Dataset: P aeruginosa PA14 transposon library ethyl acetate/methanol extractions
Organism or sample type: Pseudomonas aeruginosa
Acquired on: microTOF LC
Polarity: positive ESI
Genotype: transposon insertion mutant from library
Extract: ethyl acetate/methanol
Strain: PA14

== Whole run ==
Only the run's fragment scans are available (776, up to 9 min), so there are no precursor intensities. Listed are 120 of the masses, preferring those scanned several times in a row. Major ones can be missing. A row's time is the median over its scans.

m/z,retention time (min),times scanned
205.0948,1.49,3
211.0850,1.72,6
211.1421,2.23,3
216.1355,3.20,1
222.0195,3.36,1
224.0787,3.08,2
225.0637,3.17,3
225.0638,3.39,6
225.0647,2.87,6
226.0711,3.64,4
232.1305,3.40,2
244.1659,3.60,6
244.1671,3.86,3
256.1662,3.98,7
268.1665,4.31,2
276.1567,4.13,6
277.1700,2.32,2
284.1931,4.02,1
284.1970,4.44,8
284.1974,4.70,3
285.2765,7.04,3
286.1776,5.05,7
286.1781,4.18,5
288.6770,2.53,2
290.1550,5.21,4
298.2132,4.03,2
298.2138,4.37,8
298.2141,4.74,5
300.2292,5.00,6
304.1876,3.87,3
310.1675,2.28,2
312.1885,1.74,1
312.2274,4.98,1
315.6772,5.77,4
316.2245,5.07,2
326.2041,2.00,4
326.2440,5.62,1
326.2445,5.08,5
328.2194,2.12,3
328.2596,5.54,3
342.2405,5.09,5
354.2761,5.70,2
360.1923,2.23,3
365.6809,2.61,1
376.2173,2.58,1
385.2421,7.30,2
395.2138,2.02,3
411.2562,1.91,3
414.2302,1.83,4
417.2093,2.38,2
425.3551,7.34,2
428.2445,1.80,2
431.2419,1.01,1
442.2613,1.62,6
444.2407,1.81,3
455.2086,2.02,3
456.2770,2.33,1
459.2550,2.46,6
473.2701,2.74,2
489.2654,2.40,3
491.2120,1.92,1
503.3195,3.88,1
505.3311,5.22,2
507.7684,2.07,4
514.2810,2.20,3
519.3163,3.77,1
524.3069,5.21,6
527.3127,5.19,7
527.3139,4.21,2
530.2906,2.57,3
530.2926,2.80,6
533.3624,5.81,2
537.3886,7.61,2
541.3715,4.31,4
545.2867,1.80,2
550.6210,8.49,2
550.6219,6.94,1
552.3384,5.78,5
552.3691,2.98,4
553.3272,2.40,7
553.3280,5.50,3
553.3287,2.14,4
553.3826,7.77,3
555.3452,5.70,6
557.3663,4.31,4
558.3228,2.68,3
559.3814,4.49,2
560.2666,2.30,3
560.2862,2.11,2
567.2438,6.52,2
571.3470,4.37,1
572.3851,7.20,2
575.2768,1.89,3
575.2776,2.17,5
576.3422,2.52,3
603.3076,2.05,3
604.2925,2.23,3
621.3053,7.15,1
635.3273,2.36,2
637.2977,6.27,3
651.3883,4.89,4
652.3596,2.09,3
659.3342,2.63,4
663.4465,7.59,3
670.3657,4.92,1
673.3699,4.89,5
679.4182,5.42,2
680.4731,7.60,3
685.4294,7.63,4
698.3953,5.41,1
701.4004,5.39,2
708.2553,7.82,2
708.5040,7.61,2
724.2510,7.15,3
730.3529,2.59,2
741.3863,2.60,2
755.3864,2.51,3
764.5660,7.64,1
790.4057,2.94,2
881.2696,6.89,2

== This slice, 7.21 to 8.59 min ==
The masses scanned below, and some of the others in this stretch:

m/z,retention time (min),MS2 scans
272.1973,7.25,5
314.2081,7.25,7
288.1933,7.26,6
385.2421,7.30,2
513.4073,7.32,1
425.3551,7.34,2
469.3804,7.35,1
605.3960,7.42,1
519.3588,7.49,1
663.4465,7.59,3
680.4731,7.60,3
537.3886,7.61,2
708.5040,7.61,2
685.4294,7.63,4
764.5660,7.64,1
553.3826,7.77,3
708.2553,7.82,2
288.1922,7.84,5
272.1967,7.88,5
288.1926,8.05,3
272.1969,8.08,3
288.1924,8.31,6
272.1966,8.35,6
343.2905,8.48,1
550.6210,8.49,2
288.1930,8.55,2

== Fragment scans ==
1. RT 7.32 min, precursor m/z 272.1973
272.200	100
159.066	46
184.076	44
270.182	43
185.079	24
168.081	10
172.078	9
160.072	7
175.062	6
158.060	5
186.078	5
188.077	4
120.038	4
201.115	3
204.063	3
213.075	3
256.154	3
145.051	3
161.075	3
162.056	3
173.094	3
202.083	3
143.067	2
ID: Reads as magnesium adduct ion (MgC13H27N3Na+). This scan alone may not settle the call. Estimated probability 0.51.

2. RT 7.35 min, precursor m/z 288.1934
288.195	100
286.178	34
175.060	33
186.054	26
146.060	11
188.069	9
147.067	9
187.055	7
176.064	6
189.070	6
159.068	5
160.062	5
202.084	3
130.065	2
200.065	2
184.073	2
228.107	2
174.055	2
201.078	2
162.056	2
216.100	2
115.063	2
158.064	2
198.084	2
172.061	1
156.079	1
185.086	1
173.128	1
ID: Composition C18H26NO2+; not identified further.

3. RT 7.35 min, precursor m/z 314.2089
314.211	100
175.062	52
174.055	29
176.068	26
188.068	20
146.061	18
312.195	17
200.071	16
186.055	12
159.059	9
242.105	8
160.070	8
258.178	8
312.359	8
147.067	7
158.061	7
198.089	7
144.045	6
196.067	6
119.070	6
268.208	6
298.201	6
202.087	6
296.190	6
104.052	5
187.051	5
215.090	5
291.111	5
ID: Likely formula C20H27NO2 ([M+H]+, ion C20H28NO2+). Estimated probability 0.80. Likely class: Quinolines and derivatives.
Annotated peaks: 144.045 = C9H6NO+; 146.061 = C9H8NO+; 158.061 = C10H8NO+; 174.055 = C10H8NO2+; 186.055 = C11H8NO2+; 198.089 = C13H12NO+; 200.071 = C12H10NO2+; 202.087 = C12H12NO2+; 268.208 = C19H26N+ (CH2O2 lost); 314.211 = C20H28NO2+ (precursor)
Candidates for C20H27NO2 [M+H]+, with the chance of each: 1-hydroxy-2-[(Z)-undec-4-enyl]quinolin-4-one, CCCCCCC=CCCCc1cc(=O)c2ccccc2n1O 15%; other 85%

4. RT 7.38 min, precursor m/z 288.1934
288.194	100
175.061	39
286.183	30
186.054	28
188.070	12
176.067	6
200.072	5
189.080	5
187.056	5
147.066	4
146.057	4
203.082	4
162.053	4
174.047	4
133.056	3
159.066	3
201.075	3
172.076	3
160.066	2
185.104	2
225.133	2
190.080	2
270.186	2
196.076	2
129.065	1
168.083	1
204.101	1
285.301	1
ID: Composition C18H26NO2+; not identified further.

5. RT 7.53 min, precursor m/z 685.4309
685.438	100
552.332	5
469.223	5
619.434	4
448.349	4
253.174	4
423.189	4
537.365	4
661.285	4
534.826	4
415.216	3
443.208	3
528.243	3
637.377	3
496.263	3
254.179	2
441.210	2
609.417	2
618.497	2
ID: [M+Na]+ of C42H63O4P; a weak lead is Tris(2,4-di-tert-butylphenyl)phosphate, CC(C)(C)c1ccc(OP(=O)(Oc2ccc(C(C)(C)C)cc2C(C)(C)C)Oc2ccc(C(C)(C)C)cc2C(C)(C)C)c(C(C)(C)C)c1 or something close to it. This ion alone may not settle the call. Estimated probability 0.61.

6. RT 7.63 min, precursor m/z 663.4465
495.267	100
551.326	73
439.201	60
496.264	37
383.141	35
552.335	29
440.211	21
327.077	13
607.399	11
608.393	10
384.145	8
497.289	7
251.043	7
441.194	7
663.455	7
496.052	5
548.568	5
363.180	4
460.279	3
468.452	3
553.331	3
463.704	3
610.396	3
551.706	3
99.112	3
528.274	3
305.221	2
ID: Elutes with scan 5, and the two masses fit one molecule, C42H63O4P, as [M+Na]+ there and [M+H]+ here. [M+H]+ of C42H63O4P, probably Tris(2,4-di-tert-butylphenyl)phosphate, CC(C)(C)c1ccc(OP(=O)(Oc2ccc(C(C)(C)C)cc2C(C)(C)C)Oc2ccc(C(C)(C)C)cc2C(C)(C)C)c(C(C)(C)C)c1. Estimated probability 0.81. Likely class: Organic phosphoric acids and derivatives.
Annotated peaks: 383.141 = C22H24O4P+; 439.201 = C26H32O4P+; 495.267 = C30H40O4P+; 551.326 = C34H48O4P+; 663.455 = C42H64O4P+ (precursor)
Candidates for C42H63O4P [M+H]+, with the chance of each: Tris(2,4-di-tert-butylphenyl)phosphate, CC(C)(C)c1ccc(OP(=O)(Oc2ccc(C(C)(C)C)cc2C(C)(C)C)Oc2ccc(C(C)(C)C)cc2C(C)(C)C)c(C(C)(C)C)c1 81%; other 19%

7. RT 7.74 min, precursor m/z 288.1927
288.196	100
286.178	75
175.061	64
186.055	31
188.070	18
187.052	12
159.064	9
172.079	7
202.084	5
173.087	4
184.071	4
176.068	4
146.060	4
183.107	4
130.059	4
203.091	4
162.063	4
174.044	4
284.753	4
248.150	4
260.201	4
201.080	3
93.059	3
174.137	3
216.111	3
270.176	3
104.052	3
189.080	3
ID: Ion formula probably C18H26NO2+.

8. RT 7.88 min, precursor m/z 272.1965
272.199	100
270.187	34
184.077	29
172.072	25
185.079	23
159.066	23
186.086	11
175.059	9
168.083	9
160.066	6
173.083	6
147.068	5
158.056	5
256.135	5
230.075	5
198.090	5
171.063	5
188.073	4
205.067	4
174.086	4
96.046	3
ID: Reads as magnesium adduct ion (MgC13H27N3Na+). This scan alone may not settle the call. Estimated probability 0.64.

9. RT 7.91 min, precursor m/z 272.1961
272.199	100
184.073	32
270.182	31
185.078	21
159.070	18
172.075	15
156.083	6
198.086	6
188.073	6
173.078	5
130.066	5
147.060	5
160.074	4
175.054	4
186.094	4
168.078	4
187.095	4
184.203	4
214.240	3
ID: Reads as magnesium adduct ion (MgC13H27N3Na+). This scan alone may not settle the call. Estimated probability 0.67.

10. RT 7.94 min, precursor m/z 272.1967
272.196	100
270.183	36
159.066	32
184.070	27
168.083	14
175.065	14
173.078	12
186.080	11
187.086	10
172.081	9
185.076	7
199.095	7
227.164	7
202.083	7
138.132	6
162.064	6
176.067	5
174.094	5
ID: Reads as magnesium adduct ion (MgC13H27N3Na+). This scan alone may not settle the call. Estimated probability 0.65.

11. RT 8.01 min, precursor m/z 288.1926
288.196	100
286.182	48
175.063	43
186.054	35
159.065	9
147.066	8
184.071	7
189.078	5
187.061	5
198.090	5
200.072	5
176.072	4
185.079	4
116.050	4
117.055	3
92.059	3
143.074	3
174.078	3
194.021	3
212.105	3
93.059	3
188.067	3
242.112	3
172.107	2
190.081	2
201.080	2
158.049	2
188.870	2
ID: Composition C18H26NO2+; not identified further.

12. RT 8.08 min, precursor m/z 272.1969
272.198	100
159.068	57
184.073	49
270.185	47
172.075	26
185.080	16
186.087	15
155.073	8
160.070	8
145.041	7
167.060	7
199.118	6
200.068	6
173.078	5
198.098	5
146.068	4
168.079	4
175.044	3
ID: Reads as magnesium adduct ion (MgC13H27N3Na+). This scan alone may not settle the call. Estimated probability 0.63.

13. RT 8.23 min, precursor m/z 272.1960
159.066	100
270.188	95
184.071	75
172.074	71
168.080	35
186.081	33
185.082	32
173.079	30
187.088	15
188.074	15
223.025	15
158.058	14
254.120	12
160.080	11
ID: Reads as magnesium adduct ion (MgC13H27N3Na+). This scan alone may not settle the call. Estimated probability 0.65.

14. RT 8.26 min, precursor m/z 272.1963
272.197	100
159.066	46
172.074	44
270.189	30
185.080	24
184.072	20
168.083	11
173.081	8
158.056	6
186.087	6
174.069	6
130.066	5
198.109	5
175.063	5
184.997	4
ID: Reads as magnesium adduct ion (MgC13H27N3Na+). This scan alone may not settle the call. Estimated probability 0.63.

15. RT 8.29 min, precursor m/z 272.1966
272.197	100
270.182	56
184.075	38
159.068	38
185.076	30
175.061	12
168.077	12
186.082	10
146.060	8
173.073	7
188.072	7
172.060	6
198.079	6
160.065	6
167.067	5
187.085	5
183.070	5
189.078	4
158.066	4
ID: Reads as magnesium adduct ion (MgC13H27N3Na+). This scan alone may not settle the call. Estimated probability 0.61.

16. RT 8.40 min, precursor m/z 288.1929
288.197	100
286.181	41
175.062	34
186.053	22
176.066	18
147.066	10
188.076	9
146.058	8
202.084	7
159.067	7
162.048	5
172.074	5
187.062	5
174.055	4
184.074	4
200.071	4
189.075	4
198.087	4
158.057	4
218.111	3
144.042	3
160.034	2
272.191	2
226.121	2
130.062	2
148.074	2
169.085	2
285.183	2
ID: Ion formula probably C18H26NO2+.

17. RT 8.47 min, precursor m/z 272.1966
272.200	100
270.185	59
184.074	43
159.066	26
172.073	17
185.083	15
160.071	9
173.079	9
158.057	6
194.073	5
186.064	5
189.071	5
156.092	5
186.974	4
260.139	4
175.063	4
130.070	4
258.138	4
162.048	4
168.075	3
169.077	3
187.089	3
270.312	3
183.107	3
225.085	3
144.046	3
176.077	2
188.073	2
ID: Reads as magnesium adduct ion (MgC13H27N3Na+). This scan alone may not settle the call. Estimated probability 0.52.

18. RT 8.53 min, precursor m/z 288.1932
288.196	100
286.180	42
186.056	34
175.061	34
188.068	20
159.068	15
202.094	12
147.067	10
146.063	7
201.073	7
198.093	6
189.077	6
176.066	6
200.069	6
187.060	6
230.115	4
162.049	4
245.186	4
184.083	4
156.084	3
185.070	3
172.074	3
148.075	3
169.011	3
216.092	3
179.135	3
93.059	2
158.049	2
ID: Composition C18H26NO2+; not identified further.

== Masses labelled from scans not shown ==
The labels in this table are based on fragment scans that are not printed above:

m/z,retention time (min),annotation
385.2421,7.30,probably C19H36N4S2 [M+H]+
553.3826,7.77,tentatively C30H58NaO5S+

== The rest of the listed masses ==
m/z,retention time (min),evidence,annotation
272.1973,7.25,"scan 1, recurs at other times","probably a magnesium adduct ion (perhaps background, or a peak's tail)"
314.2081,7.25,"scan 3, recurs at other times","probably C20H27NO2 [M+H]+ (perhaps background, or a peak's tail)"
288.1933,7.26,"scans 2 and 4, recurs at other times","probably C18H26NO2+ (perhaps background, or a peak's tail)"
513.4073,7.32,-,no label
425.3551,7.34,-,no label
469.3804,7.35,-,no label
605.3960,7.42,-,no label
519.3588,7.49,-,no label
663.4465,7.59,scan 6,"likely Tris(2,4-di-tert-butylphenyl)phosphate, C42H63O4P [M+H]+, usually a lab contaminant"
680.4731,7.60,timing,"probably [M+NH4]+ of the molecule that gives 663.4465 (likely Tris(2,4-di-tert-butylphenyl)phosphate), usually a lab contaminant"
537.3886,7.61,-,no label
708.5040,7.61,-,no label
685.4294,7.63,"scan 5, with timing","probably [M+Na]+ of the molecule that gives 663.4465 (likely Tris(2,4-di-tert-butylphenyl)phosphate), usually a lab contaminant"
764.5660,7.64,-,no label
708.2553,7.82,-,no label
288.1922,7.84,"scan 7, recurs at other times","tentatively C18H26NO2+ (perhaps background, or a peak's tail)"
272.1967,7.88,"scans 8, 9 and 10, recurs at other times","probably a magnesium adduct ion (perhaps background, or a peak's tail)"
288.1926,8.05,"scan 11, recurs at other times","probably C18H26NO2+ (perhaps background, or a peak's tail)"
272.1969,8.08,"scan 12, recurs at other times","probably a magnesium adduct ion (perhaps background, or a peak's tail)"
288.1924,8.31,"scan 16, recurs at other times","tentatively C18H26NO2+ (perhaps background, or a peak's tail)"
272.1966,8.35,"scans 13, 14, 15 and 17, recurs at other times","probably a magnesium adduct ion (perhaps background, or a peak's tail)"
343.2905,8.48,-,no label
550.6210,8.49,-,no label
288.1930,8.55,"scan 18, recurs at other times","probably C18H26NO2+ (perhaps background, or a peak's tail)"

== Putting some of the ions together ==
- At 7.59 min, 3 masses probably come from one molecule, likely Tris(2,4-di-tert-butylphenyl)phosphate (C42H63O4P), usually a lab contaminant: 663.4465 [M+H]+, 685.4294 [M+Na]+ and 680.4731 [M+NH4]+.